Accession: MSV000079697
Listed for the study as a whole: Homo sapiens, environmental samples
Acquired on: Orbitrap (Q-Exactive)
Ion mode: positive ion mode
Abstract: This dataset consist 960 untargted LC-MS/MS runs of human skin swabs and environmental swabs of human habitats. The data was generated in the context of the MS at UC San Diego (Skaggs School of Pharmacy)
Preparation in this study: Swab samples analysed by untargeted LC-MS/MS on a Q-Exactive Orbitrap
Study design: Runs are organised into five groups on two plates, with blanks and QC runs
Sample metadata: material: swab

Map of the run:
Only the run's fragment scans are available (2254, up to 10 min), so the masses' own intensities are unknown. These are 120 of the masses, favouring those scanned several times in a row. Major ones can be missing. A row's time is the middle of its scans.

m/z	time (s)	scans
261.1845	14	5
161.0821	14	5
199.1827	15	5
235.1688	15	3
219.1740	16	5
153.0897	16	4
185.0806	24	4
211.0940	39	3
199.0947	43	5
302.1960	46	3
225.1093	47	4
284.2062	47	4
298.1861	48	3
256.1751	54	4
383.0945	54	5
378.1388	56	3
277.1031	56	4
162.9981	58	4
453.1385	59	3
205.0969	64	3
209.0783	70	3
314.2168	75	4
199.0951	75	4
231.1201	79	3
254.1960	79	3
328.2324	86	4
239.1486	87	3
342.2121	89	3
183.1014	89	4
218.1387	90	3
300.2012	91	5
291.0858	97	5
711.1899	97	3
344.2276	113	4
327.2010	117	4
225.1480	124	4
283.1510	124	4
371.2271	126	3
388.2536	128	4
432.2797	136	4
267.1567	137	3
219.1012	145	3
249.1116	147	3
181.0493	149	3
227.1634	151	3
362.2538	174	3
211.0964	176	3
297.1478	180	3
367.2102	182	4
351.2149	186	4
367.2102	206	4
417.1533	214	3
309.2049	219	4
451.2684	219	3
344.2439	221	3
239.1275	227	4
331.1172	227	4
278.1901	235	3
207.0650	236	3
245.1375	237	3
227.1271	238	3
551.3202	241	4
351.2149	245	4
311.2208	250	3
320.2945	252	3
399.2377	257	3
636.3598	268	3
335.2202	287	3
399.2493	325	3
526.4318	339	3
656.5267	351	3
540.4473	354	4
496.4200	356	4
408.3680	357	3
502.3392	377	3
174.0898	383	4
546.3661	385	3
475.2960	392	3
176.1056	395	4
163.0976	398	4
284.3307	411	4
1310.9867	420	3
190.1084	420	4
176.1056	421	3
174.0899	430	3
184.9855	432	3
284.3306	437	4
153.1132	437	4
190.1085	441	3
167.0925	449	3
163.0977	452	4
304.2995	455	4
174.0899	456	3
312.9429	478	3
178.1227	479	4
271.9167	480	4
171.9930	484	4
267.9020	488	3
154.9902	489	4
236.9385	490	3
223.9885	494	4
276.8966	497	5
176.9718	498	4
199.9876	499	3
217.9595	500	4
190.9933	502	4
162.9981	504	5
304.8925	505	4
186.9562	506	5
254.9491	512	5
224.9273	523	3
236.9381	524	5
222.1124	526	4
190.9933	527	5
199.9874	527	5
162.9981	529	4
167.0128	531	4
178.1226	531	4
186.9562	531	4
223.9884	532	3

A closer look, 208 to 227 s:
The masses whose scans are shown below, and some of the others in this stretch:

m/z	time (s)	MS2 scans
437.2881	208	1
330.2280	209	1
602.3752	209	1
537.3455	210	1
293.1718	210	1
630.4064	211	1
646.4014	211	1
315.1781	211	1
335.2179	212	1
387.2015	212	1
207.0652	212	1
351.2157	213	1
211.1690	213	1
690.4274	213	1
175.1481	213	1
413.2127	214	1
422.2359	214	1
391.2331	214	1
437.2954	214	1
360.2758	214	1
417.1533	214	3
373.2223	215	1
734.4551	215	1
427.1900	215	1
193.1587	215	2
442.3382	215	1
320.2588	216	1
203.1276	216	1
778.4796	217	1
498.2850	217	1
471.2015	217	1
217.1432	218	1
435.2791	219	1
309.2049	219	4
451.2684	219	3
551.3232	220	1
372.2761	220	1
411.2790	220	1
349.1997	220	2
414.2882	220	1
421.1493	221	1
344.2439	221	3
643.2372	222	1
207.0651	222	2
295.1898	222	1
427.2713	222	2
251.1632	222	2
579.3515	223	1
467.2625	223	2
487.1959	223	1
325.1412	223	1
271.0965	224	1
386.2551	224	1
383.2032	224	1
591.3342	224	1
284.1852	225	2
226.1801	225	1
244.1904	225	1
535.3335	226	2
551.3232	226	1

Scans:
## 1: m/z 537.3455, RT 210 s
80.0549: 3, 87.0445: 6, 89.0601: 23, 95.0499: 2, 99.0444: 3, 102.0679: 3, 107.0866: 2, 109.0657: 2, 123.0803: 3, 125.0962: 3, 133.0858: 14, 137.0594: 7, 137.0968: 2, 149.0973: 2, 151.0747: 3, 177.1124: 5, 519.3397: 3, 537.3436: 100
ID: Fragments with one fitting formula: 125.0962 C8H13O+, 123.0803 C8H11O+, 99.0444 C5H7O2+, 89.0601 C4H9O2+, 87.0445 C4H7O2+. Often a marker: 89.0601 (polyethylene glycol unit); isomers are possible. No confident formula. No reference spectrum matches.

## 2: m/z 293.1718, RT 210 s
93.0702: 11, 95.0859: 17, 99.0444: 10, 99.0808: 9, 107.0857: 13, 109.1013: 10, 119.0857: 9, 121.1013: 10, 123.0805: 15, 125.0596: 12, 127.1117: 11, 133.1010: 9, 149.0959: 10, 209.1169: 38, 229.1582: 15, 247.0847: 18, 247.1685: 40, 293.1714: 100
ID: Ion formula probably C15H26NaO4+. This spectrum alone may not be enough to confirm it. (p = 0.58).
Peak assignments: 93.0702 C7H9+ | 95.0859 C7H11+ loss of C8H15NaO4 | 99.0444 C5H7O2+ loss of C10H19NaO2 | 99.0808 C6H11O+ loss of C9H15NaO3 | 107.0857 C8H11+ loss of C7H15NaO4 | 109.1013 C8H13+ loss of C7H13NaO4 | 119.0857 C9H11+ | 121.1013 C9H13+ loss of C6H13NaO4 | 123.0805 C8H11O+ loss of C7H15NaO3 | 125.0596 C7H9O2+ loss of C8H17NaO2 | 127.1117 C8H15O+ loss of C7H11NaO3 | 149.0959 C10H13O+ | 209.1169 C12H17O3+ | 293.1714 C15H26NaO4+ precursor

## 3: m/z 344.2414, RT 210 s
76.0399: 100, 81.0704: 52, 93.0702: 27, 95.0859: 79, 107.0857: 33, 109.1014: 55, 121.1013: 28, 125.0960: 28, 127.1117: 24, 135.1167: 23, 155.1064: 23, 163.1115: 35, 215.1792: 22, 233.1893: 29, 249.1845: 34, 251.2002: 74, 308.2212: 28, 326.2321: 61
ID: Ion formula probably C18H34NO5+. A better scan would help confirm this. (p = 0.54).
Peak assignments: 76.0399 C2H6NO2+ | 81.0704 C6H9+ | 93.0702 C7H9+ | 95.0859 C7H11+ | 107.0857 C8H11+ | 109.1014 C8H13+ | 121.1013 C9H13+ | 125.0960 C8H13O+ | 127.1117 C8H15O+ | 135.1167 C10H15+ | 155.1064 C9H15O2+ loss of C9H19NO3 | 163.1115 C11H15O+ | 215.1792 C16H23+ | 233.1893 C16H25O+ | 249.1845 C16H25O2+ | 251.2002 C16H27O2+ loss of C2H7NO3 | 308.2212 C18H30NO3+ loss of 2 H2O | 326.2321 C18H32NO4+ loss of H2O

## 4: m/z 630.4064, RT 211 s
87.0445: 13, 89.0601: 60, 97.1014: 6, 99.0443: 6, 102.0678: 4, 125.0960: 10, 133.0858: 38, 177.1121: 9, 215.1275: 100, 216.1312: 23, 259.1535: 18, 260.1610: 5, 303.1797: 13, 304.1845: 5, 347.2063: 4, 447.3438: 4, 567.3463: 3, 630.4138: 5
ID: Ion formula probably C29H60NO13+. (p = 0.56).
Peak assignments: 87.0445 C4H7O2+ | 89.0601 C4H9O2+ | 97.1014 C7H13+ | 99.0443 C5H7O2+ | 125.0960 C8H13O+ | 177.1121 C8H17O4+ | 215.1275 C11H19O4+ | 259.1535 C13H23O5+ | 303.1797 C15H27O6+

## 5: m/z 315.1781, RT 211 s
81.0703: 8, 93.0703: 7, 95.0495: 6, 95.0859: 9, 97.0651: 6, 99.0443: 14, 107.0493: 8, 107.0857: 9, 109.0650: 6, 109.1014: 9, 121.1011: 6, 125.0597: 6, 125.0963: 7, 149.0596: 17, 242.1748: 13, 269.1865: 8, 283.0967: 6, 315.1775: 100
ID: Tentatively Octyl beta-D-glucopyranoside, CCCCCCCCOC1OC(CO)C(O)C(O)C1O or a related isomer (C14H28O6, [M+Na]+). This ion alone may not settle the call. (p = 0.53).
Peak assignments: 81.0703 C6H9+ | 93.0703 C7H9+ | 95.0495 C6H7O+ | 95.0859 C7H11+ | 97.0651 C6H9O+ | 99.0443 C5H7O2+ | 107.0493 C7H7O+ | 107.0857 C8H11+ | 109.0650 C7H9O+ | 109.1014 C8H13+ | 121.1011 C9H13+ | 125.0597 C7H9O2+ | 125.0963 C8H13O+ | 149.0596 C9H9O2+ | 315.1775 C14H28NaO6+ precursor

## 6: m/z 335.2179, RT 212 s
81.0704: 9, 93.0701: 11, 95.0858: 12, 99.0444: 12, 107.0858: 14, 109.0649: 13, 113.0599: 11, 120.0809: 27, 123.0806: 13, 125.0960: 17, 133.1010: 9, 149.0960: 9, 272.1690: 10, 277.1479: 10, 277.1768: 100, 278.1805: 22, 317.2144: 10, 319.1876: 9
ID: Fragments with one fitting formula: 125.0960 C8H13O+, 123.0806 C8H11O+, 120.0809 C8H10N+, 113.0599 C6H9O2+, 109.0649 C7H9O+, 107.0858 C8H11+, 99.0444 C5H7O2+, 95.0858 C7H11+, 93.0701 C7H9+, 81.0704 C6H9+. Often a marker: 120.0809 (phenylalanine immonium); isomers are possible. No confident formula. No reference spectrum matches.

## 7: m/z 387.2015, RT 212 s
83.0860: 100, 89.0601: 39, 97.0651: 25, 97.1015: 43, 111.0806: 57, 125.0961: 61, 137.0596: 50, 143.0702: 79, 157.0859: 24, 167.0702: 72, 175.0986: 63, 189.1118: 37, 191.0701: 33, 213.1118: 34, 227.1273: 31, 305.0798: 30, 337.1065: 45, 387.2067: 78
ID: Candidate ion formulas, none certain: C19H31O8+, score 0.53. Assuming C19H31O8+: fragments: 227.1273 C12H19O4+, 213.1118 C11H17O4+, 191.0701 C11H11O3+, 189.1118 C9H17O4+, 167.0702 C9H11O3+, 157.0859 C8H13O3+, 143.0702 C7H11O3+, 137.0596 C8H9O2+, 125.0961 C8H13O+, 111.0806 C7H11O+, 97.1015 C7H13+, 97.0651 C6H9O+, 89.0601 C4H9O2+, 83.0860 C6H11+. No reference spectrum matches.

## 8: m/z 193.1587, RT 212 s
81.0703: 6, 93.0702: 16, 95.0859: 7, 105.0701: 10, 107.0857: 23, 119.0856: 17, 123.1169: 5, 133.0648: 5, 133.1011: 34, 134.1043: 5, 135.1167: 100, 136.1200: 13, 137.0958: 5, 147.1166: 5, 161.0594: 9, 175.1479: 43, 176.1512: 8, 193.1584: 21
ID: C13H21O+; most likely C13H20O as [M+H]+. No structure assigned. (p = 0.80).
Peak assignments: 81.0703 C6H9+ loss of C7H12O | 93.0702 C7H9+ loss of C6H12O | 95.0859 C7H11+ loss of C6H10O | 105.0701 C8H9+ loss of C5H12O | 107.0857 C8H11+ loss of C5H10O | 119.0856 C9H11+ loss of C4H10O | 123.1169 C9H15+ loss of C4H6O | 135.1167 C10H15+ loss of C3H6O | 137.0958 C9H13O+ loss of C4H8 | 147.1166 C11H15+ loss of C2H6O | 175.1479 C13H19+ loss of H2O | 193.1584 C13H21O+ precursor
Chance of each structure for C13H20O [M+H]+: Ionone, CC(=O)C=CC1C(C)=CCCC1(C)C: 5% | 1-(3-methyl-6-prop-1-en-2-ylcyclohex-2-en-1-yl)propan-2-one, C=C(C)C1CCC(C)=CC1CC(C)=O: 5% | pseudoionone, CC(=O)C=CC=C(C)CCC=C(C)C: 4% | other: 86%

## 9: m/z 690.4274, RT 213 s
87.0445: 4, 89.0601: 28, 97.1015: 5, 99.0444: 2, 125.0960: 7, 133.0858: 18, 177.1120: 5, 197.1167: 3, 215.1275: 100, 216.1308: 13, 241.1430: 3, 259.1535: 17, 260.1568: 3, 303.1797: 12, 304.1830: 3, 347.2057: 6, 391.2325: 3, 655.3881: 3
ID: C31H64NO15+; most likely C31H60O15 as [M+NH4]+. No structure assigned. (p = 0.97).
Peak assignments: 89.0601 C4H9O2+ | 97.1015 C7H13+ | 125.0960 C8H13O+ | 177.1120 C8H17O4+ | 215.1275 C11H19O4+ | 259.1535 C13H23O5+ | 303.1797 C15H27O6+ | 347.2057 C17H31O7+
Chance of each structure for C31H60O15 [M+NH4]+: O=C(O)CCCCCCCC(=O)OCCOCCOCCOCCOCCOCCOCCOCCOCCOCCOCCO (in silico): 20% | other: 80%

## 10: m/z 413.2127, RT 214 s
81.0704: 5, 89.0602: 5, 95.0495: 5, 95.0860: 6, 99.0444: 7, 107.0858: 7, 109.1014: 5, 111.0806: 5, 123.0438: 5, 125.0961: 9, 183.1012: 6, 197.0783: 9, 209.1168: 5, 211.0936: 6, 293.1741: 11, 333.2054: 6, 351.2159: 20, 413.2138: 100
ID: Fragments with one fitting formula: 125.0961 C8H13O+, 123.0438 C7H7O2+, 111.0806 C7H11O+, 109.1014 C8H13+, 107.0858 C8H11+, 99.0444 C5H7O2+, 95.0860 C7H11+, 95.0495 C6H7O+, 89.0602 C4H9O2+, 81.0704 C6H9+. Often a marker: 89.0602 (polyethylene glycol unit); isomers are possible. No confident formula. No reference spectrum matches.

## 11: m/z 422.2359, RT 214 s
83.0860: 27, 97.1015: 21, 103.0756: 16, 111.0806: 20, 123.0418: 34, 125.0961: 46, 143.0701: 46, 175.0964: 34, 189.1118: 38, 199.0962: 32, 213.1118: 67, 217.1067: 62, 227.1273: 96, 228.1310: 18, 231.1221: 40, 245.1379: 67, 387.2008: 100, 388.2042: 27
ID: Ion formula probably C19H36NO9+.
Peak assignments: 83.0860 C6H11+ | 97.1015 C7H13+ | 103.0756 C5H11O2+ | 111.0806 C7H11O+ | 125.0961 C8H13O+ | 143.0701 C7H11O3+ | 175.0964 C8H15O4+ | 189.1118 C9H17O4+ | 199.0962 C10H15O4+ | 213.1118 C11H17O4+ | 217.1067 C10H17O5+ | 227.1273 C12H19O4+ loss of C7H17NO5 | 231.1221 C11H19O5+ loss of C8H17NO4 | 245.1379 C12H21O5+ loss of C7H15NO4 | 387.2008 C19H31O8+ loss of H2O + NH3

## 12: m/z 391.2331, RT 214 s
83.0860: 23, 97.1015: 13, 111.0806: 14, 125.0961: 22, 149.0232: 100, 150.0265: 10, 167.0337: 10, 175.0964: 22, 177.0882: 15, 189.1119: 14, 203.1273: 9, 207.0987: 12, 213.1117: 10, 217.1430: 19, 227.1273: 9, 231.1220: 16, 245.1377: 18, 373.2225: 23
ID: Ion formula probably C19H35O8+.
Peak assignments: 83.0860 C6H11+ | 97.1015 C7H13+ | 111.0806 C7H11O+ | 125.0961 C8H13O+ | 149.0232 C8H5O3+ | 167.0337 C8H7O4+ | 175.0964 C8H15O4+ | 189.1119 C9H17O4+ | 203.1273 C10H19O4+ loss of C9H16O4 | 213.1117 C11H17O4+ loss of C8H18O4 | 217.1430 C11H21O4+ loss of C8H14O4 | 227.1273 C12H19O4+ loss of C7H16O4 | 231.1220 C11H19O5+ loss of C8H16O3 | 245.1377 C12H21O5+ loss of C7H14O3 | 373.2225 C19H33O7+ loss of H2O

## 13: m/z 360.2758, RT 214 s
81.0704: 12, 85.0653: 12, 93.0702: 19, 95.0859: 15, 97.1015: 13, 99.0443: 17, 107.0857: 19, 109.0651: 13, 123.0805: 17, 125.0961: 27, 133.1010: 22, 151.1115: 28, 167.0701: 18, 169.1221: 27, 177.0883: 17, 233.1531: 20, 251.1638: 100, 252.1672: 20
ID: Fragments with one fitting formula: 169.1221 C10H17O2+, 151.1115 C10H15O+, 125.0961 C8H13O+, 123.0805 C8H11O+, 109.0651 C7H9O+, 107.0857 C8H11+, 99.0443 C5H7O2+, 97.1015 C7H13+, 95.0859 C7H11+, 93.0702 C7H9+, 85.0653 C5H9O+, 81.0704 C6H9+. No confident formula. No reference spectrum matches.

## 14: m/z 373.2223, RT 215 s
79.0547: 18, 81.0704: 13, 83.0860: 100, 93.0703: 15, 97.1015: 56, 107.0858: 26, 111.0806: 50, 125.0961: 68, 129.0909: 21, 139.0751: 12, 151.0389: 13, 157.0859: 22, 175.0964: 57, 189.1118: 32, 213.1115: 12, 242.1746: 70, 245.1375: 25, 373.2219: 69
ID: Ion formula probably C19H33O7+. A better scan would help confirm this. (p = 0.83).
Peak assignments: 79.0547 C6H7+ | 81.0704 C6H9+ | 83.0860 C6H11+ | 93.0703 C7H9+ | 97.1015 C7H13+ | 107.0858 C8H11+ | 111.0806 C7H11O+ | 125.0961 C8H13O+ | 129.0909 C7H13O2+ | 139.0751 C8H11O2+ | 151.0389 C8H7O3+ | 157.0859 C8H13O3+ | 175.0964 C8H15O4+ loss of C11H18O3 | 189.1118 C9H17O4+ loss of C10H16O3 | 213.1115 C11H17O4+ loss of C8H16O3 | 245.1375 C12H21O5+ loss of C7H12O2 | 373.2219 C19H33O7+ precursor

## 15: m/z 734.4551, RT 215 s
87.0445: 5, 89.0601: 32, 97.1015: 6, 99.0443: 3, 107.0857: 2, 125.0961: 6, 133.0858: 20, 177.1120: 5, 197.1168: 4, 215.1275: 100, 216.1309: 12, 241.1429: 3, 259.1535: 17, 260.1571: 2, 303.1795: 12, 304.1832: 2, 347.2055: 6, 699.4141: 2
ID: C33H68NO16+; most likely C33H64O16 as [M+NH4]+. No structure assigned. (p = 0.85).
Peak assignments: 87.0445 C4H7O2+ | 89.0601 C4H9O2+ | 97.1015 C7H13+ | 125.0961 C8H13O+ | 177.1120 C8H17O4+ | 215.1275 C11H19O4+ | 259.1535 C13H23O5+ | 303.1795 C15H27O6+ | 347.2055 C17H31O7+

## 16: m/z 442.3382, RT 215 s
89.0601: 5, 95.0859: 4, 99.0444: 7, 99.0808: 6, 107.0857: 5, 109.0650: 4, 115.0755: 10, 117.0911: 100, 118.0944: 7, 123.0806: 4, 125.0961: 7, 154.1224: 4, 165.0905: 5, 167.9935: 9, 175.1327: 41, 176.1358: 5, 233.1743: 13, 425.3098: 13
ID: [M+NH4]+ of C21H44O8; probably PPG (7), CC(O)COC(C)COC(C)COC(C)COC(C)COC(C)COC(C)CO or a near isomer. (p = 0.81).
Peak assignments: 89.0601 C4H9O2+ | 95.0859 C7H11+ | 99.0444 C5H7O2+ | 99.0808 C6H11O+ | 107.0857 C8H11+ | 109.0650 C7H9O+ | 115.0755 C6H11O2+ | 117.0911 C6H13O2+ | 123.0806 C8H11O+ | 125.0961 C8H13O+ | 154.1224 C9H16NO+ | 165.0905 C10H13O2+ | 175.1327 C9H19O3+ | 233.1743 C12H25O4+ | 425.3098 C21H45O8+ loss of NH3
Chance of each structure for C21H44O8 [M+NH4]+: PPG (7), CC(O)COC(C)COC(C)COC(C)COC(C)COC(C)COC(C)CO: 44% | OCCCOCCCOCCCOCCCOCCCOCCCOCCCO: 10% | CC(O)COCC(C)OCC(C)OCC(C)OCC(C)OCC(C)OCC(C)O: 7% | other: 39%

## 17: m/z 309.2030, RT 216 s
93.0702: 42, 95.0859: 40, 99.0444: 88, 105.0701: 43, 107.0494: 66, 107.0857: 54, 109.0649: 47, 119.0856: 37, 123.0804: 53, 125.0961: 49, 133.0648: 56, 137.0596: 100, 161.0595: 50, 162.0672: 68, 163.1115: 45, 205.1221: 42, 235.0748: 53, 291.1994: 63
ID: Fragments with one fitting formula: 125.0961 C8H13O+, 109.0649 C7H9O+, 107.0857 C8H11+, 107.0494 C7H7O+, 105.0701 C8H9+, 99.0444 C5H7O2+, 95.0859 C7H11+, 93.0702 C7H9+. No confident formula. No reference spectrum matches.

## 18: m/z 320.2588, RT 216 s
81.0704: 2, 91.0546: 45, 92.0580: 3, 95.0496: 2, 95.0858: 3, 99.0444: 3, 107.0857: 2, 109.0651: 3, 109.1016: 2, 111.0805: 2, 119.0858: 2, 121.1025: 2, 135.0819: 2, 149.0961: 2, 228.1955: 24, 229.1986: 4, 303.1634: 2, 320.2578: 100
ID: C20H34NO2+; most likely C20H34NO2 as [M]+. No structure assigned. (p = 0.93).
Peak assignments: 81.0704 C6H9+ | 91.0546 C7H7+ | 95.0496 C6H7O+ | 95.0858 C7H11+ | 99.0444 C5H7O2+ | 107.0857 C8H11+ | 109.0651 C7H9O+ | 109.1016 C8H13+ | 111.0805 C7H11O+ | 119.0858 C9H11+ | 149.0961 C10H13O+ loss of C10H21NO | 228.1955 C13H26NO2+ loss of C7H8 | 320.2578 C20H34NO2+ precursor
Chance of each structure for C20H34NO2 [M]+: C[N+](C)(CCCCCCCCCCC(=O)O)Cc1ccccc1 (in silico): 21% | other: 79%

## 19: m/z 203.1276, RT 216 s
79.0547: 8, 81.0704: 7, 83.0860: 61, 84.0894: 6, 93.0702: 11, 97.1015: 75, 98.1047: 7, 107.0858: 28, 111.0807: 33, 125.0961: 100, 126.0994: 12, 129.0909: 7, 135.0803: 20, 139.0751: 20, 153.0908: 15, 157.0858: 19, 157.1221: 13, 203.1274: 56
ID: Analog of Azelaic acid (O=C(O)CCCCCCCC(=O)O); mass difference +14.0157, +CH2. Ion C10H19O4+, neutral C10H18O4. The link is tentative.
Peak assignments: 79.0547 C6H7+ | 81.0704 C6H9+ loss of C4H10O4 | 83.0860 C6H11+ loss of C4H8O4 | 93.0702 C7H9+ | 97.1015 C7H13+ loss of C3H6O4 | 107.0858 C8H11+ | 111.0807 C7H11O+ loss of C3H8O3 | 125.0961 C8H13O+ loss of C2H6O3 | 135.0803 C9H11O+ | 153.0908 C9H13O2+ | 157.1221 C9H17O2+ loss of CH2O2 | 203.1274 C10H19O4+ precursor

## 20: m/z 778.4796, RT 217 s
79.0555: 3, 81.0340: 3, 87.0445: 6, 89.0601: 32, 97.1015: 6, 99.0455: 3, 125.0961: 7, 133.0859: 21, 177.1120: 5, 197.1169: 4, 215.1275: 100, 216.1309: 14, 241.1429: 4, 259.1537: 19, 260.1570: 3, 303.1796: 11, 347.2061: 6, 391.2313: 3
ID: C35H72NO17+; most likely C35H68O17 as [M+NH4]+. No structure assigned. (p = 0.97).
Peak assignments: 87.0445 C4H7O2+ | 89.0601 C4H9O2+ | 97.1015 C7H13+ | 125.0961 C8H13O+ | 177.1120 C8H17O4+ | 215.1275 C11H19O4+ | 259.1537 C13H23O5+ | 303.1796 C15H27O6+ | 347.2061 C17H31O7+
Chance of each structure for C35H68O17 [M+NH4]+: O=C(O)CCCCCCCC(=O)OCCOCCOCCOCCOCCOCCOCCOCCOCCOCCOCCOCCOCCO (in silico): 22% | other: 78%

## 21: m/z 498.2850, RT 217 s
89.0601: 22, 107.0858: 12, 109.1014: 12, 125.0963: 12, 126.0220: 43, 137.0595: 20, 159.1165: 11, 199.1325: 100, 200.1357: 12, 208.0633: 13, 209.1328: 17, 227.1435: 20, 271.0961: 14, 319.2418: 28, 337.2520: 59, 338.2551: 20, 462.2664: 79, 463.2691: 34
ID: Fragments with one fitting formula: 159.1165 C12H15+, 125.0963 C8H13O+, 109.1014 C8H13+, 107.0858 C8H11+, 89.0601 C4H9O2+. Often a marker: 89.0601 (polyethylene glycol unit); isomers are possible. No confident formula. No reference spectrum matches.

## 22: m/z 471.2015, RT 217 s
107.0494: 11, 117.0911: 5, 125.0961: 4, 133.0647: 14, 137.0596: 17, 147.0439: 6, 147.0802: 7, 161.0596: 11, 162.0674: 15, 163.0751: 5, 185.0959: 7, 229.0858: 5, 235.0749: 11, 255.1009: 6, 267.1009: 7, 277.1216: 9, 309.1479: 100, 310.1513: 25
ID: Ion formula probably C26H31O8+. (p = 0.75).
Peak assignments: 107.0494 C7H7O+ | 117.0911 C6H13O2+ | 125.0961 C8H13O+ | 133.0647 C9H9O+ | 137.0596 C8H9O2+ | 147.0439 C9H7O2+ | 147.0802 C10H11O+ | 161.0596 C10H9O2+ | 162.0674 C10H10O2+• | 163.0751 C10H11O2+ | 185.0959 C13H13O+ | 229.0858 C14H13O3+ | 235.0749 C16H11O2+ | 255.1009 C16H15O3+ | 267.1009 C17H15O3+ | 277.1216 C19H17O2+ loss of C7H14O6 | 309.1479 C20H21O3+ loss of C6H10O5

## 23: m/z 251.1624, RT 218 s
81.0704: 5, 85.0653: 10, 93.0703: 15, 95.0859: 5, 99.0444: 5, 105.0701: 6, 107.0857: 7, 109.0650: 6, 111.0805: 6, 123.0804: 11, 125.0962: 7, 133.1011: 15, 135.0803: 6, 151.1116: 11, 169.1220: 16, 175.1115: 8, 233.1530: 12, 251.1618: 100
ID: Precursor loses H2O to 233.1530. Fragments with one fitting formula: 169.1220 C10H17O2+, 151.1116 C10H15O+, 135.0803 C9H11O+, 125.0962 C8H13O+, 123.0804 C8H11O+, 111.0805 C7H11O+, 109.0650 C7H9O+, 107.0857 C8H11+, 105.0701 C8H9+, 99.0444 C5H7O2+, 95.0859 C7H11+, 85.0653 C5H9O+, 81.0704 C6H9+. No confident formula. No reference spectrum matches.

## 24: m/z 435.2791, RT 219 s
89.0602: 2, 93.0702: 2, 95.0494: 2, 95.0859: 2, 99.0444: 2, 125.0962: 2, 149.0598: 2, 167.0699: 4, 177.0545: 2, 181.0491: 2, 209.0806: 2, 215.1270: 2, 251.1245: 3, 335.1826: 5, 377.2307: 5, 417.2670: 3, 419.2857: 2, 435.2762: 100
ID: Fragments with one fitting formula: 125.0962 C8H13O+, 99.0444 C5H7O2+, 95.0859 C7H11+, 95.0494 C6H7O+, 93.0702 C7H9+, 89.0602 C4H9O2+. Often a marker: 89.0602 (polyethylene glycol unit); isomers are possible. No confident formula. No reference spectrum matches.

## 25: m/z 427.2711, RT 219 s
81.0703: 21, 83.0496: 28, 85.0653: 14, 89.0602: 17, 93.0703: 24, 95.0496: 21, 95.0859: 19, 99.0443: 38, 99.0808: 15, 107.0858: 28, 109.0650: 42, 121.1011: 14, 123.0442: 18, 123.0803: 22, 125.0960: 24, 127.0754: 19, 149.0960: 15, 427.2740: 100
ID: Fragments with one fitting formula: 149.0960 C10H13O+, 127.0754 C7H11O2+, 125.0960 C8H13O+, 123.0803 C8H11O+, 123.0442 C7H7O2+, 121.1011 C9H13+, 109.0650 C7H9O+, 107.0858 C8H11+, 99.0808 C6H11O+, 99.0443 C5H7O2+, 95.0859 C7H11+, 95.0496 C6H7O+, 93.0703 C7H9+, 89.0602 C4H9O2+, 85.0653 C5H9O+, 83.0496 C5H7O+, 81.0703 C6H9+. Often a marker: 89.0602 (polyethylene glycol unit); isomers are possible. No confident formula. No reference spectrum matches.

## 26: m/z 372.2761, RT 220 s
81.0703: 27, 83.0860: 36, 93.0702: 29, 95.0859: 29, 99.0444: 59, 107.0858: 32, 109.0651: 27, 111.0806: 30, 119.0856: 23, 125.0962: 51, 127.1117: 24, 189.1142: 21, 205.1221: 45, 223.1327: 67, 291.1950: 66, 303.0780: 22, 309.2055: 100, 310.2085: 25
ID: Fragments with one fitting formula: 127.1117 C8H15O+, 125.0962 C8H13O+, 119.0856 C9H11+, 111.0806 C7H11O+, 109.0651 C7H9O+, 107.0858 C8H11+, 99.0444 C5H7O2+, 95.0859 C7H11+, 93.0702 C7H9+, 83.0860 C6H11+, 81.0703 C6H9+. No confident formula. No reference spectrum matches.

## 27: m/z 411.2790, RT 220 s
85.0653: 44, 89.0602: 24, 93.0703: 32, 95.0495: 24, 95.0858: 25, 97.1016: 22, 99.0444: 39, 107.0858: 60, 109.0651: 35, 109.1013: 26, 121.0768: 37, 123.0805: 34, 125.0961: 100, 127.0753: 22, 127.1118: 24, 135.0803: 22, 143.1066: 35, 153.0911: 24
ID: Fragments with one fitting formula: 153.0911 C9H13O2+, 143.1066 C8H15O2+, 135.0803 C9H11O+, 127.1118 C8H15O+, 127.0753 C7H11O2+, 125.0961 C8H13O+, 123.0805 C8H11O+, 109.1013 C8H13+, 109.0651 C7H9O+, 107.0858 C8H11+, 99.0444 C5H7O2+, 97.1016 C7H13+, 95.0858 C7H11+, 95.0495 C6H7O+, 93.0703 C7H9+, 89.0602 C4H9O2+, 85.0653 C5H9O+. Often a marker: 89.0602 (polyethylene glycol unit); isomers are possible. No confident formula. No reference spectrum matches.

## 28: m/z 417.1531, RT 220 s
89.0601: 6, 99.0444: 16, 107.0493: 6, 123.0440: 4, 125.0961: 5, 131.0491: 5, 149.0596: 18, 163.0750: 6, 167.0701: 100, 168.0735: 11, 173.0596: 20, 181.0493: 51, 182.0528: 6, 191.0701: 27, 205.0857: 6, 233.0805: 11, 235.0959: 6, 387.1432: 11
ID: C22H25O8+; most likely C22H24O8 as [M+H]+. No structure assigned. (p = 0.79).
Peak assignments: 89.0601 C4H9O2+ | 99.0444 C5H7O2+ | 107.0493 C7H7O+ | 123.0440 C7H7O2+ | 125.0961 C8H13O+ | 131.0491 C9H7O+ | 149.0596 C9H9O2+ | 163.0750 C10H11O2+ | 167.0701 C9H11O3+ | 173.0596 C11H9O2+ | 181.0493 C9H9O4+ | 191.0701 C11H11O3+ | 205.0857 C12H13O3+ | 233.0805 C13H13O4+ loss of C9H12O4 | 235.0959 C13H15O4+ loss of C9H10O4 | 387.1432 C21H23O7+ loss of CH2O
Chance of each structure: COc1cc(C2OCC3C(c4cc(OC)c5c(c4)OCO5)OCC23)cc(OC)c1O as [M+H]+: 7% | COc1cc(C2OCC3C(c4cc(OC)c(O)c(OC)c4)OCC23)cc(C=O)c1O as [M+H]+: 4% | Ciwujiatone, COc1cc(C(=O)C2COC(c3cc(OC)c(O)c(OC)c3)C2CO)cc(OC)c1O as [M+H-H2O]+: 4% | 1-Acetoxypinoresinol, COc1cc(C2OCC3(OC(C)=O)C(c4ccc(O)c(OC)c4)OCC23)ccc1O as [M+H]+: 4% | other: 81%

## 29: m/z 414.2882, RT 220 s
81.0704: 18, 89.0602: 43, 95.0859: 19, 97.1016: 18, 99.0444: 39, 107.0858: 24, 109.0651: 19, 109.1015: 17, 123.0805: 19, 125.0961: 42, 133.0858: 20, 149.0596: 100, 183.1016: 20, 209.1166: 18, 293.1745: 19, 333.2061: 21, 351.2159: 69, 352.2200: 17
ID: Fragments with one fitting formula: 125.0961 C8H13O+, 123.0805 C8H11O+, 109.1015 C8H13+, 109.0651 C7H9O+, 107.0858 C8H11+, 99.0444 C5H7O2+, 97.1016 C7H13+, 95.0859 C7H11+, 89.0602 C4H9O2+, 81.0704 C6H9+. Often a marker: 89.0602 (polyethylene glycol unit); isomers are possible. No confident formula. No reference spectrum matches.

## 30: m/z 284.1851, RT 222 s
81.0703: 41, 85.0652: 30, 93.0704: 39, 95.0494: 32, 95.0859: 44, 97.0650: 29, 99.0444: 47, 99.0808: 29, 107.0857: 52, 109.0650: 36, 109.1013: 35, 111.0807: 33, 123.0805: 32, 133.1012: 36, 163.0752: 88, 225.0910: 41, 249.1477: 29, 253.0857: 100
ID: C15H26NO4+; most likely C15H22O4 as [M+NH4]+. No structure assigned.

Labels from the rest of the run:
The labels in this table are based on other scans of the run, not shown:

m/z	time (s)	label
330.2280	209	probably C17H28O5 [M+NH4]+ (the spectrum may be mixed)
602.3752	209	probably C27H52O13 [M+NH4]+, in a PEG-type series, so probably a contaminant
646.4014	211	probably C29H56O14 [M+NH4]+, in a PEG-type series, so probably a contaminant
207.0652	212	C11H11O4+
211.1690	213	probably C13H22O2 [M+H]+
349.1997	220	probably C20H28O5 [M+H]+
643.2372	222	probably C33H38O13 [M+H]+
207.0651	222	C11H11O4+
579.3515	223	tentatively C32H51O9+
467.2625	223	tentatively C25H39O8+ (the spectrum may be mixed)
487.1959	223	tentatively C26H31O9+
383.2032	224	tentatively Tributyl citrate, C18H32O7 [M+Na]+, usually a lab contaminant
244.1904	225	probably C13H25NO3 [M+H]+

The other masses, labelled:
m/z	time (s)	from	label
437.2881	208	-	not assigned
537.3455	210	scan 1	not assigned
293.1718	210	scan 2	tentatively C15H26NaO4+
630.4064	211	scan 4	tentatively C29H60NO13+
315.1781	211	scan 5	tentatively Octyl beta-D-glucopyranoside or an isomer, C14H28O6 [M+Na]+, usually a lab contaminant
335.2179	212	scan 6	not assigned
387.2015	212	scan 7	not assigned
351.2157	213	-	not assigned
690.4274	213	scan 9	probably C31H60O15 [M+NH4]+, in a PEG-type series, so probably a contaminant
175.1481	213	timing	probably [M+H-2H2O]+ of the molecule that gives 211.1690 (C13H22O2)
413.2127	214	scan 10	not assigned
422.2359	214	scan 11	tentatively C19H36NO9+
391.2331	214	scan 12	tentatively C19H35O8+
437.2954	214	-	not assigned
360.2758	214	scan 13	not assigned
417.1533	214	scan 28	probably C22H24O8 [M+H]+
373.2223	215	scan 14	tentatively C19H33O7+
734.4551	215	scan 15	probably C33H64O16 [M+NH4]+, in a PEG-type series, so probably a contaminant
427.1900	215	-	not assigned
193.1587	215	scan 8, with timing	probably [M+H-H2O]+ of the molecule that gives 211.1690 (C13H22O2)
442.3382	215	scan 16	likely PPG (7) or an isomer, C21H44O8 [M+NH4]+, usually a lab contaminant
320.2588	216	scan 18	probably C20H34NO2 [M]+
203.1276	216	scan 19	C10H19O4+
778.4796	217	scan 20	probably C35H68O17 [M+NH4]+, in a PEG-type series, so probably a contaminant
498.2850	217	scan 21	not assigned
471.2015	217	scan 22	tentatively C26H31O8+
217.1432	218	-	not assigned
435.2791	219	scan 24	not assigned
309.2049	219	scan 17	not assigned
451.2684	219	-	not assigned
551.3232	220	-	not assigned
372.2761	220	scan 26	not assigned
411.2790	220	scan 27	not assigned
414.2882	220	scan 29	not assigned
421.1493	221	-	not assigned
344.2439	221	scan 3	tentatively C18H34NO5+
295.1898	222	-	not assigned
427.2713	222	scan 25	not assigned
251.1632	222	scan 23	not assigned
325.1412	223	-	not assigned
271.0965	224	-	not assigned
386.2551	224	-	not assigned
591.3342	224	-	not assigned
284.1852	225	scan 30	probably C15H22O4 [M+NH4]+
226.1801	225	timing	probably [M+H-H2O]+ of the molecule that gives 244.1904 (C13H25NO3)
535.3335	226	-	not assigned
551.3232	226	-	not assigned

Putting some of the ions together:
- At 213 s, 3 masses probably come from one molecule, C13H22O2: 211.1690 [M+H]+, 193.1587 [M+H-H2O]+ and 175.1481 [M+H-2H2O]+.
- At 225 s, 2 masses probably come from one molecule, C13H25NO3: 244.1904 [M+H]+ and 226.1801 [M+H-H2O]+.